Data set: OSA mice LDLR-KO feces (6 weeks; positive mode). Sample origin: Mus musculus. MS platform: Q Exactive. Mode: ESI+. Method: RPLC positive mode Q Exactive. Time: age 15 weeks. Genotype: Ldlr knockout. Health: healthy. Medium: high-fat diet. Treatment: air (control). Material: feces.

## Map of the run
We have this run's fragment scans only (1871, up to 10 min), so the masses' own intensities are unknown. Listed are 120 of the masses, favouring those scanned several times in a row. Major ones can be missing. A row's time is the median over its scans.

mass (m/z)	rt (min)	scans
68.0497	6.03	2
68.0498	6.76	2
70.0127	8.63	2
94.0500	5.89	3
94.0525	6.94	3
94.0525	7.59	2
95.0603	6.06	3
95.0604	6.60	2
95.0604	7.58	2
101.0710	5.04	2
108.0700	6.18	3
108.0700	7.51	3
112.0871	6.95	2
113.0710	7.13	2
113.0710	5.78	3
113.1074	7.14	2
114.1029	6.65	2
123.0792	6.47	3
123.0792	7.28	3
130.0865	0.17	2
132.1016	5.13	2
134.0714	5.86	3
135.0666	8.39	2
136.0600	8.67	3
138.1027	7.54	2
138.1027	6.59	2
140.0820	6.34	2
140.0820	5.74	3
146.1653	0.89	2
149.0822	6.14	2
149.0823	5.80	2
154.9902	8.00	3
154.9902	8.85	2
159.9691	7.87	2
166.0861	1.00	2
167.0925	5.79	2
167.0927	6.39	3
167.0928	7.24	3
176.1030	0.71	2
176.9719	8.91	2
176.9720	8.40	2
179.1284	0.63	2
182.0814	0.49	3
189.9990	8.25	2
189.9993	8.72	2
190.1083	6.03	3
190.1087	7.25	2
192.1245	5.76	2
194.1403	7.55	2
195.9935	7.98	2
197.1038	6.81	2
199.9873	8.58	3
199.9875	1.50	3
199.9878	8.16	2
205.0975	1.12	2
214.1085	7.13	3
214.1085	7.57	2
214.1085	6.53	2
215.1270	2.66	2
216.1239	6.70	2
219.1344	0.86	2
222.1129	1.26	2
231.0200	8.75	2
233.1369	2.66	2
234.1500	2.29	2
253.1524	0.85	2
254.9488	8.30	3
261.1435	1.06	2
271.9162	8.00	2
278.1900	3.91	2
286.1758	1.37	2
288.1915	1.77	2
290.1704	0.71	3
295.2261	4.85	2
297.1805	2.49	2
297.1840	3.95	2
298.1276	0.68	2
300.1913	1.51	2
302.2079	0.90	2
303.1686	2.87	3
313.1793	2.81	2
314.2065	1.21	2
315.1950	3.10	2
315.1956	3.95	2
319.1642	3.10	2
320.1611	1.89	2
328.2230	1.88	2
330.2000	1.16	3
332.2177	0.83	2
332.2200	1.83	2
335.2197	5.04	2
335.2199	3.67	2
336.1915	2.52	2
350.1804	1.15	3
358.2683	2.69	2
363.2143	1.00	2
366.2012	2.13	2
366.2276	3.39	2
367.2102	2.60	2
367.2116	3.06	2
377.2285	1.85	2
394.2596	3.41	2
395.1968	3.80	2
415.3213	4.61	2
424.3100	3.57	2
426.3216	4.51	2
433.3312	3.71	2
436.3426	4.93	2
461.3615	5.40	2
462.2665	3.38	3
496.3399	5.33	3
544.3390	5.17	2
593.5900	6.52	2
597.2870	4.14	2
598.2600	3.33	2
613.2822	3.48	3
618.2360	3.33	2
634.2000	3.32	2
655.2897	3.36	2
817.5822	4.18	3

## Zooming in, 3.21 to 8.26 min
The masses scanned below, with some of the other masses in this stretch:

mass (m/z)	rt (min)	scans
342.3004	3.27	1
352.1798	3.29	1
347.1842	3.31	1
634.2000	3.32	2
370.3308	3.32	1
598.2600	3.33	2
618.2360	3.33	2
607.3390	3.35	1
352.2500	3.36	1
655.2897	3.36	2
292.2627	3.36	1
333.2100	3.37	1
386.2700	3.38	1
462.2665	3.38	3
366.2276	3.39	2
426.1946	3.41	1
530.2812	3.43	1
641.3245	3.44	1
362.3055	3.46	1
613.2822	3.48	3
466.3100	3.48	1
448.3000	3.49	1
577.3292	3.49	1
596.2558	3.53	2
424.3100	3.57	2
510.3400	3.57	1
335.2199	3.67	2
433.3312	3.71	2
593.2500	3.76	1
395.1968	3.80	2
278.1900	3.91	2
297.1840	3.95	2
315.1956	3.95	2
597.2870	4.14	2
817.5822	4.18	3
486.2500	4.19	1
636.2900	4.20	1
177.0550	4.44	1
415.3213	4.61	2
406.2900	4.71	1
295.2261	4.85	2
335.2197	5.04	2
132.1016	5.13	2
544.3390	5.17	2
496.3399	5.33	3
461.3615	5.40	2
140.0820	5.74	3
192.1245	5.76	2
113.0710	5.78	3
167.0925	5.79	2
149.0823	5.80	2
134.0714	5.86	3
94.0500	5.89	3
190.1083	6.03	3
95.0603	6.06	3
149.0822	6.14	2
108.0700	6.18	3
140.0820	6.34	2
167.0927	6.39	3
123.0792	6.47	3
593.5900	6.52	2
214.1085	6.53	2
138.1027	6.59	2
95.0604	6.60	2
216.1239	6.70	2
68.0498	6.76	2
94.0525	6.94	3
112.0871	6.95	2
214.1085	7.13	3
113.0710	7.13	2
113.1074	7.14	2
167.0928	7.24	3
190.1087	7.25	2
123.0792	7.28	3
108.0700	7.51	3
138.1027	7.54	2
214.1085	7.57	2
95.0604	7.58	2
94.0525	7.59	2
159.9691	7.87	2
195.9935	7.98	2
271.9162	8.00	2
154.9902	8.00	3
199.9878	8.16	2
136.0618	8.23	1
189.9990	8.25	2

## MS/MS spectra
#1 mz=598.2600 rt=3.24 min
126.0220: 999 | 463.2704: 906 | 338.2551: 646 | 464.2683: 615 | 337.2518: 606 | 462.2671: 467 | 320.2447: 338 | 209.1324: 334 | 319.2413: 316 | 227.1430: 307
Likely formula C26H45NO10S2 ([M+H]+, ion C26H46NO10S2+). The selected precursor is its M+2 isotope peak. Estimated probability 0.76.

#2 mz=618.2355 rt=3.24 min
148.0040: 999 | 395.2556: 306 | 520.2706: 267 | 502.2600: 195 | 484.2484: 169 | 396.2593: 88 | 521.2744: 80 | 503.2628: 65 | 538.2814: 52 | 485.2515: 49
[M+Na]+ of C26H45NO10S2; a weak lead is 3-Sulfocholyltaurine, CC(CCC(=O)NCCS(=O)(=O)O)C1CCC2C3C(O)CC4CC(OS(=O)(=O)O)CCC4(C)C3CC(O)C12C or something close to it. Estimated probability 0.52. Likely class: Steroids and steroid derivatives.
Candidates for C26H45NO10S2 [M+Na]+, with the chance of each: 3-Sulfocholyltaurine, CC(CCC(=O)NCCS(=O)(=O)O)C1CCC2C3C(O)CC4CC(OS(=O)(=O)O)CCC4(C)C3CC(O)C12C, p=0.14; CC(CCC(=O)NCCS(=O)(=O)O)C1CCC2C3C(OS(=O)(=O)O)CC4CC(O)CCC4(C)C3CC(O)C12C, p=0.09; CC(CCC(=O)NCCS(=O)(=O)O)C1CCC2C3C(OS(=O)(=O)O)C(O)C4CC(O)CCC4(C)C3CCC12C, p=0.07; none of these, p=0.70
Assigned peaks: 520.2706 = C26H43NNaO6S+; 538.2814 = C26H45NNaO7S+

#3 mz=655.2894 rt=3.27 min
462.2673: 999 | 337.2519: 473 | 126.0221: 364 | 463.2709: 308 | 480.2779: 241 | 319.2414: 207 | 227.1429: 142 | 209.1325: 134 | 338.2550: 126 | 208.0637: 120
Likely formula C28H47NO11S2 ([M+NH4]+, ion C28H51N2O11S2+). Estimated probability 0.75. Likely class: Steroids and steroid derivatives.
Assigned peaks: 126.0221 = C2H8NO3S+; 208.0637 = C7H14NO4S+; 227.1429 = C16H19O+

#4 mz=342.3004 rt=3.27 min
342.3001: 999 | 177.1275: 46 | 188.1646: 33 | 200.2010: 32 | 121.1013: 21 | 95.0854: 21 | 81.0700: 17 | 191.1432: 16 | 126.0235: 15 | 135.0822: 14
Tentative composition C20H40NO3+. Estimated probability 0.73.
Assigned peaks: 81.0700 = C6H9+; 95.0854 = C7H11+; 121.1013 = C9H13+; 177.1275 = C12H17O+; 188.1646 = C10H22NO2+; 200.2010 = C12H26NO+; 342.3001 = C20H40NO3+ (precursor)

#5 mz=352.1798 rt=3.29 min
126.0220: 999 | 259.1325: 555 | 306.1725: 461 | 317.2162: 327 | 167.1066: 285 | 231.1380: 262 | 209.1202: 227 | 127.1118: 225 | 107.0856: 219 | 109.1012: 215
Likely formula C15H29NO6S ([M+H]+, ion C15H30NO6S+). Estimated probability 0.79.
Candidates for C15H29NO6S [M+H]+, with the chance of each: O=C(O)CCCCCCCCCCCC(=O)NCCS(=O)(=O)O (in silico), p=0.16; none of these, p=0.84
Assigned peaks: 107.0856 = C8H11+; 109.1012 = C8H13+; 126.0220 = C2H8NO3S+; 127.1118 = C8H15O+; 167.1066 = C10H15O2+; 209.1202 = C9H21O3S+; 306.1725 = C14H28NO4S+

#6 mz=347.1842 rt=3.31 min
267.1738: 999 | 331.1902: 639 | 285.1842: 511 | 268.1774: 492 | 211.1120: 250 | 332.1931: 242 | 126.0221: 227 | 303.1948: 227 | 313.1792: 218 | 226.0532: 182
Tentative composition C20H27O5+. Estimated probability 0.69.
Assigned peaks: 211.1120 = C15H15O+; 267.1738 = C19H23O+; 285.1842 = C19H25O2+; 303.1948 = C19H27O3+

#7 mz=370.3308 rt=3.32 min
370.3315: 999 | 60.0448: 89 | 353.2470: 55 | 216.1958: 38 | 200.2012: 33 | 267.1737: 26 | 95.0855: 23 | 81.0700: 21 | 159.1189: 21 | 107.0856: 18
Tentative composition C22H44NO3+. Estimated probability 0.59.
Assigned peaks: 60.0448 = C2H6NO+; 81.0700 = C6H9+; 95.0855 = C7H11+; 107.0856 = C8H11+; 200.2012 = C12H26NO+; 216.1958 = C12H26NO2+; 370.3315 = C22H44NO3+ (precursor)

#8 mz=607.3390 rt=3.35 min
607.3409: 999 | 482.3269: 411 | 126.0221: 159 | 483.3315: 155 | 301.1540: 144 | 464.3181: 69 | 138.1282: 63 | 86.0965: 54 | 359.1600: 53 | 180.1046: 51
Fragments with one fitting formula: 138.1282 C9H16N+, 86.0965 C5H12N+.

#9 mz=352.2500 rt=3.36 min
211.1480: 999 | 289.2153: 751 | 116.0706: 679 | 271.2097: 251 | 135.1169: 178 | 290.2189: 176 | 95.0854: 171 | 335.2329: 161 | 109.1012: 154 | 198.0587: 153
Tentative composition C20H34NO4+. Estimated probability 0.58.
Assigned peaks: 95.0854 = C7H11+; 109.1012 = C8H13+; 135.1169 = C10H15+; 289.2153 = C19H29O2+

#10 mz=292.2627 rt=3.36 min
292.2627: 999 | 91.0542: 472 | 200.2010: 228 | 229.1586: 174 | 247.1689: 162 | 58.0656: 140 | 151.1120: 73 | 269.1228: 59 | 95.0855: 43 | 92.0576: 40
Likely formula C19H34NO ([M]+, ion C19H34NO+). Estimated probability 0.86.
Candidates for C19H34NO [M]+, with the chance of each: C[N+](C)(CCCCCCCCCCO)Cc1ccccc1 (in silico), p=0.17; none of these, p=0.83
Assigned peaks: 58.0656 = C3H8N+; 91.0542 = C7H7+; 95.0855 = C7H11+; 151.1120 = C10H15O+; 200.2010 = C12H26NO+; 292.2627 = C19H34NO+ (precursor)

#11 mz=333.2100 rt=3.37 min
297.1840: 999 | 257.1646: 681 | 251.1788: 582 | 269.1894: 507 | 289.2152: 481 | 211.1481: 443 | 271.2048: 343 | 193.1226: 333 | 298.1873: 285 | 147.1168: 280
Fragments with one fitting formula: 147.1168 C11H15+.

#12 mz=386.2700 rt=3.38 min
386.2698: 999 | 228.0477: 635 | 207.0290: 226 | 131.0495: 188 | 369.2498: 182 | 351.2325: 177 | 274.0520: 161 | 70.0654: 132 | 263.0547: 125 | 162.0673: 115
Tentative composition C24H36NO3+. A better scan would help confirm this.

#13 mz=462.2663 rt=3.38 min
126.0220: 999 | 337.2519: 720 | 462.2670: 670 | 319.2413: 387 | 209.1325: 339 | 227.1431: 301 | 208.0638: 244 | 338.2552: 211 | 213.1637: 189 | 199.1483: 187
Tentative composition C26H40NO4S+. Estimated probability 0.64.
Assigned peaks: 126.0220 = C2H8NO3S+; 199.1483 = C15H19+; 208.0638 = C7H14NO4S+; 209.1325 = C16H17+; 213.1637 = C16H21+; 227.1431 = C16H19O+; 319.2413 = C24H31+; 337.2519 = C24H33O+; 462.2670 = C26H40NO4S+ (precursor)

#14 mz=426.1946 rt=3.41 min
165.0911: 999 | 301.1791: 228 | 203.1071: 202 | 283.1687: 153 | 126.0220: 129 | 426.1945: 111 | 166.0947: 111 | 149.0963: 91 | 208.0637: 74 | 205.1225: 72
Likely formula C21H31NO6S ([M+H]+, ion C21H32NO6S+). Estimated probability 0.83.
Assigned peaks: 126.0220 = C2H8NO3S+; 149.0963 = C10H13O+; 165.0911 = C10H13O2+; 203.1071 = C13H15O2+; 205.1225 = C13H17O2+; 208.0637 = C7H14NO4S+; 283.1687 = C19H23O2+; 301.1791 = C19H25O3+; 426.1945 = C21H32NO6S+ (precursor)

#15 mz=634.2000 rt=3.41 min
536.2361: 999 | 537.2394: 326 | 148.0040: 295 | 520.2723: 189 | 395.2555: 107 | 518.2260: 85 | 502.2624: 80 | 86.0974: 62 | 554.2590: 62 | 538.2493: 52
Fragments with one fitting formula: 86.0974 C5H12N+.

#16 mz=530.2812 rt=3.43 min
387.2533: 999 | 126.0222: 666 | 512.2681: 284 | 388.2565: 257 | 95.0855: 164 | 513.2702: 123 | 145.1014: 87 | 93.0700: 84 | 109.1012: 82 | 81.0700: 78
Tentative composition C26H44NO8S+. Estimated probability 0.88.
Assigned peaks: 81.0700 = C6H9+; 93.0700 = C7H9+; 95.0855 = C7H11+; 109.1012 = C8H13+; 126.0222 = C2H8NO3S+; 145.1014 = C11H13+; 387.2533 = C24H35O4+; 512.2681 = C26H42NO7S+

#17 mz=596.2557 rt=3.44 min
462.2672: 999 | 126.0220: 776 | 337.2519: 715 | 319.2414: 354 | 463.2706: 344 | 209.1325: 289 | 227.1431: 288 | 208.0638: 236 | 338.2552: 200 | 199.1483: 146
[M+H]+ of C26H45NO10S2; a weak lead is 3-Sulfocholyltaurine, CC(CCC(=O)NCCS(=O)(=O)O)C1CCC2C3C(O)CC4CC(OS(=O)(=O)O)CCC4(C)C3CC(O)C12C or something close to it. Estimated probability 0.52. Likely class: Steroids and steroid derivatives.
Candidates for C26H45NO10S2 [M+H]+, with the chance of each: 3-Sulfocholyltaurine, CC(CCC(=O)NCCS(=O)(=O)O)C1CCC2C3C(O)CC4CC(OS(=O)(=O)O)CCC4(C)C3CC(O)C12C, p=0.40; CC(CCC(=O)NCCS(=O)(=O)O)C1CCC2C3C(OS(=O)(=O)O)CC4CC(O)CCC4(C)C3CC(O)C12C, p=0.13; CC(CCC(=O)NCCS(=O)(=O)O)C1CCC2C3C(OS(=O)(=O)O)C(O)C4CC(O)CCC4(C)C3CCC12C, p=0.06; none of these, p=0.41
Assigned peaks: 126.0220 = C2H8NO3S+; 199.1483 = C15H19+; 208.0638 = C7H14NO4S+; 209.1325 = C16H17+; 227.1431 = C16H19O+; 319.2414 = C24H31+; 337.2519 = C24H33O+

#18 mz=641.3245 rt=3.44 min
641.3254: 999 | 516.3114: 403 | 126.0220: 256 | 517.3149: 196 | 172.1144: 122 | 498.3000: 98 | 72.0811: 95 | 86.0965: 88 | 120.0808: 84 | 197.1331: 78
Fragments with one fitting formula: 120.0808 C8H10N+, 86.0965 C5H12N+, 72.0811 C4H10N+. Possible markers: 120.0808 (phenylalanine immonium), 86.0965 (leucine or isoleucine immonium).

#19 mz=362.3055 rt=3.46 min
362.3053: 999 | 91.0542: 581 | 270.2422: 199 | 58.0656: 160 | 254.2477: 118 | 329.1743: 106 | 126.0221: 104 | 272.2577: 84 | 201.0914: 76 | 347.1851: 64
[M]+ of C23H40NO2; a weak lead is C[N+](C)(CCCCCCCCCCCCCC(=O)O)Cc1ccccc1 or something close to it. Estimated probability 0.50. Likely class: Benzene and substituted derivatives.
Candidates for C23H40NO2 [M]+, with the chance of each: C[N+](C)(CCCCCCCCCCCCCC(=O)O)Cc1ccccc1, p=0.23; none of these, p=0.77
Assigned peaks: 58.0656 = C3H8N+; 91.0542 = C7H7+; 254.2477 = C16H32NO+; 270.2422 = C16H32NO2+; 272.2577 = C16H34NO2+; 362.3053 = C23H40NO2+ (precursor)

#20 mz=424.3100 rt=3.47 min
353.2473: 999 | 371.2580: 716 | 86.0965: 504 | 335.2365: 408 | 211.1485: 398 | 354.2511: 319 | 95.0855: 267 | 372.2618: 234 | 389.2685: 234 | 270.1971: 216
Fragments with one fitting formula: 95.0855 C7H11+, 86.0965 C5H12N+. Possible markers: 86.0965 (leucine or isoleucine immonium).

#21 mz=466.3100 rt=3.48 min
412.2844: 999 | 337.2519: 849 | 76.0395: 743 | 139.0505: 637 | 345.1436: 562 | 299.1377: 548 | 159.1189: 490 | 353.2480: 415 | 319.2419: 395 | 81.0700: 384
Fragments with one fitting formula: 81.0700 C6H9+, 76.0395 C2H6NO2+.

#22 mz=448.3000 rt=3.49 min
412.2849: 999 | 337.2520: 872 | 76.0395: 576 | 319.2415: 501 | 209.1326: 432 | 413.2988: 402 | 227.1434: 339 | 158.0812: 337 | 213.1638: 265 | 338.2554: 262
Fragments with one fitting formula: 76.0395 C2H6NO2+.

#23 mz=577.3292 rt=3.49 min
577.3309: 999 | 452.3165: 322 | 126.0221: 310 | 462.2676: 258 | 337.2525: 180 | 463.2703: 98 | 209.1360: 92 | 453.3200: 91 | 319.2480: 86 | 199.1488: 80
Tentative composition C31H49N2O6S+. Estimated probability 0.76.
Assigned peaks: 126.0221 = C2H8NO3S+; 199.1488 = C15H19+; 209.1360 = C13H21S+; 577.3309 = C31H49N2O6S+ (precursor)

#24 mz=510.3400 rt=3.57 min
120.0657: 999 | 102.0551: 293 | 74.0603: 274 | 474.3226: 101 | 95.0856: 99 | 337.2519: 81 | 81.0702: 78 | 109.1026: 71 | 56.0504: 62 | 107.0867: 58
Likely formula C28H47NO7 ([M+H]+, ion C28H48NO7+). Estimated probability 0.85.
Candidates for C28H47NO7 [M+H]+, with the chance of each: Thr-bMCA, CC(O)C(NC(=O)CCC(C)C1CCC2C3C(O)C(O)C4CC(O)CCC4(C)C3CCC12C)C(=O)O (in silico), p=0.08; Thr-CA, CC(O)C(NC(=O)CCC(C)C1CCC2C3C(O)CC4CC(O)CCC4(C)C3CC(O)C12C)C(=O)O, p=0.05; none of these, p=0.87
Assigned peaks: 56.0504 = C3H6N+; 74.0603 = C3H8NO+; 81.0702 = C6H9+; 95.0856 = C7H11+; 102.0551 = C4H8NO2+; 107.0867 = C8H11+; 120.0657 = C4H10NO3+; 474.3226 = C28H44NO5+

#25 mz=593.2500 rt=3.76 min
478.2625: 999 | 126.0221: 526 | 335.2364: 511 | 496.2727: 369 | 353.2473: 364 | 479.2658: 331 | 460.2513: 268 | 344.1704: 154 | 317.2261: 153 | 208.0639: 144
Not annotated.

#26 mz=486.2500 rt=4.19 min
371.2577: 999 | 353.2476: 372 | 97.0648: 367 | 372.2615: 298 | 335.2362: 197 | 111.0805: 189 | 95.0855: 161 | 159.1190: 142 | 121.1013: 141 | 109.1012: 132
Likely formula C24H36O7S ([M+NH4]+, ion C24H40NO7S+). Estimated probability 0.95.
Candidates for C24H36O7S [M+NH4]+, with the chance of each: CC(CCC(=O)O)C1CCC2C3C(OS(=O)(=O)O)CC4=CC(=O)CCC4(C)C3CCC12C (in silico), p=0.12; none of these, p=0.88
Assigned peaks: 95.0855 = C7H11+; 97.0648 = C6H9O+; 109.1012 = C8H13+; 111.0805 = C7H11O+; 121.1013 = C9H13+; 159.1190 = C9H19S+

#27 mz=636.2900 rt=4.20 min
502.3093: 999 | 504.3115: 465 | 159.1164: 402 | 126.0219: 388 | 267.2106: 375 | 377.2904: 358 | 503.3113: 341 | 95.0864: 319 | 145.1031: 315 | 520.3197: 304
Fragments with one fitting formula: 159.1164 C12H15+, 95.0864 C7H11+.

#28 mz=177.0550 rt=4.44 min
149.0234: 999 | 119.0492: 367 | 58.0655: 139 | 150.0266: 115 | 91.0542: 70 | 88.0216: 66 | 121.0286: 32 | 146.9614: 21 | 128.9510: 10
[M+H-H2O]+ of C10H10O4, probably Monoethyl phthalate, CCOC(=O)c1ccccc1C(=O)O. Estimated probability 0.74.
Candidates for C10H10O4 [M+H-H2O]+, with the chance of each: Monoethyl phthalate, CCOC(=O)c1ccccc1C(=O)O, p=0.74; none of these, p=0.26
Assigned peaks: 91.0542 = C7H7+; 119.0492 = C8H7O+; 149.0234 = C8H5O3+

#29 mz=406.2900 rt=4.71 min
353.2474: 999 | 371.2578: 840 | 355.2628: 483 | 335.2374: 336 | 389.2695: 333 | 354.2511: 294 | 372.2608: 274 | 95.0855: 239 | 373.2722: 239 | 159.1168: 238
Fragments with one fitting formula: 159.1168 C12H15+, 95.0855 C7H11+.

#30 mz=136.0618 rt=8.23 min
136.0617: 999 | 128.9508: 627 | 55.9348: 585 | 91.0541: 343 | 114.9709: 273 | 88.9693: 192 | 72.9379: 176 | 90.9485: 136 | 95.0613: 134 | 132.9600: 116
Fragments with one fitting formula: 91.0541 C7H7+. Possible markers: 91.0541 (benzyl or tropylium).

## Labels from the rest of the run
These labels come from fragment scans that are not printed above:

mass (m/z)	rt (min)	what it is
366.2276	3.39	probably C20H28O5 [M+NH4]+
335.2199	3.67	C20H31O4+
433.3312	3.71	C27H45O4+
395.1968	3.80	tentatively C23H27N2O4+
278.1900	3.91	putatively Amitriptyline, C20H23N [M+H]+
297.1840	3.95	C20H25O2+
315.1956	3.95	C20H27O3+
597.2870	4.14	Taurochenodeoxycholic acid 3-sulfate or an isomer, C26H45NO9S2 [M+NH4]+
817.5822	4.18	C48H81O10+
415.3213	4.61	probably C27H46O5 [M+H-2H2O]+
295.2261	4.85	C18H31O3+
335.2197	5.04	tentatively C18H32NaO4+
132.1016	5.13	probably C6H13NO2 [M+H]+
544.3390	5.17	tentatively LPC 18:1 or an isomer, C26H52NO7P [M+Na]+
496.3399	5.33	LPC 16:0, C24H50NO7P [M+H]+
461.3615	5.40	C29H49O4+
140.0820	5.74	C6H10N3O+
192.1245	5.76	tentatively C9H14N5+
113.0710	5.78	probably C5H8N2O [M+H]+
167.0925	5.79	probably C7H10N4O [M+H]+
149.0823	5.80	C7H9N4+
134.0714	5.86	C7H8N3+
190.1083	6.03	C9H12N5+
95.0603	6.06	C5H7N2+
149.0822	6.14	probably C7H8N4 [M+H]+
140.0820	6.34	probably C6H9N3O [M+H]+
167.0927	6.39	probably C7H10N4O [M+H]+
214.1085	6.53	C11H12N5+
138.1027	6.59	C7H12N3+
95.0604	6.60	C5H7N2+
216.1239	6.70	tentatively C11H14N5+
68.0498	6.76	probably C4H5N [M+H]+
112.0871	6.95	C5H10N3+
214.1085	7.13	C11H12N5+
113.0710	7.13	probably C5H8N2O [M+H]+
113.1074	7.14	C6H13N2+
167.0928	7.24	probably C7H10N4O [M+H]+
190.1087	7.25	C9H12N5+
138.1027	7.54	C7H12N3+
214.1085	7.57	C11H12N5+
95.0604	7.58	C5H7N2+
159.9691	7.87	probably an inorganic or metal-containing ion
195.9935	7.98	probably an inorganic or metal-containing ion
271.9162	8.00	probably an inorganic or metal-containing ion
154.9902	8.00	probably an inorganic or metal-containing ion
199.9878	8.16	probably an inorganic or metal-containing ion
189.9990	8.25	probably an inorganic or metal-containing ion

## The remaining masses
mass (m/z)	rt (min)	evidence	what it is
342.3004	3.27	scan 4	tentatively C20H40NO3+
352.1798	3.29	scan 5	probably C15H29NO6S [M+H]+
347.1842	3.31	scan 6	tentatively C20H27O5+
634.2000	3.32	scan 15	no label
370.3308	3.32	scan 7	tentatively C22H44NO3+
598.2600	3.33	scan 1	perhaps an isotope peak of C26H46NO10S2+
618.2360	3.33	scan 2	tentatively 3-Sulfocholyltaurine or an isomer, C26H45NO10S2 [M+Na]+
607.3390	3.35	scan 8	no label
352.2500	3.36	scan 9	tentatively C20H34NO4+
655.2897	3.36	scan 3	probably C28H47NO11S2 [M+NH4]+
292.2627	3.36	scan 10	probably C19H34NO [M]+
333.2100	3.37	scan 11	no label
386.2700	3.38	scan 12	tentatively C24H36NO3+
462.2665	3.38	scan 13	tentatively C26H40NO4S+
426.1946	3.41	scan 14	probably C21H31NO6S [M+H]+
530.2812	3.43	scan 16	tentatively C26H44NO8S+
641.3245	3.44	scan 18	no label
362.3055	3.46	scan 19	tentatively C[N+](C)(CCCCCCCCCCCCCC(=O)O)Cc1ccccc1 or an isomer, C23H40NO2 [M]+
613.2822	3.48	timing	probably [M+NH4]+ of the molecule that gives 596.2558 (tentatively 3-Sulfocholyltaurine or an isomer)
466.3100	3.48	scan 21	no label
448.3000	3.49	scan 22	no label
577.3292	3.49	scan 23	tentatively C31H49N2O6S+
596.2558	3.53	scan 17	tentatively 3-Sulfocholyltaurine or an isomer, C26H45NO10S2 [M+H]+
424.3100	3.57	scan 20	no label
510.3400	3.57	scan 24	probably C28H47NO7 [M+H]+
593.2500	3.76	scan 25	no label
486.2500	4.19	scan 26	probably C24H36O7S [M+NH4]+
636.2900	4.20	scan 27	no label
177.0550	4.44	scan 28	likely Monoethyl phthalate, C10H10O4 [M+H-H2O]+, usually a lab contaminant
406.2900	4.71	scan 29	no label
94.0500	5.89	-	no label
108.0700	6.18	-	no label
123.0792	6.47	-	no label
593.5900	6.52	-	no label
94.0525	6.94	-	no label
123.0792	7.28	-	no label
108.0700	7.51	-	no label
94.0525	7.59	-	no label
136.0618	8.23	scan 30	no label

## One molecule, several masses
- At 3.53 min, 2 masses probably come from one molecule, tentatively 3-Sulfocholyltaurine or an isomer (C26H45NO10S2): 596.2558 [M+H]+ and 613.2822 [M+NH4]+.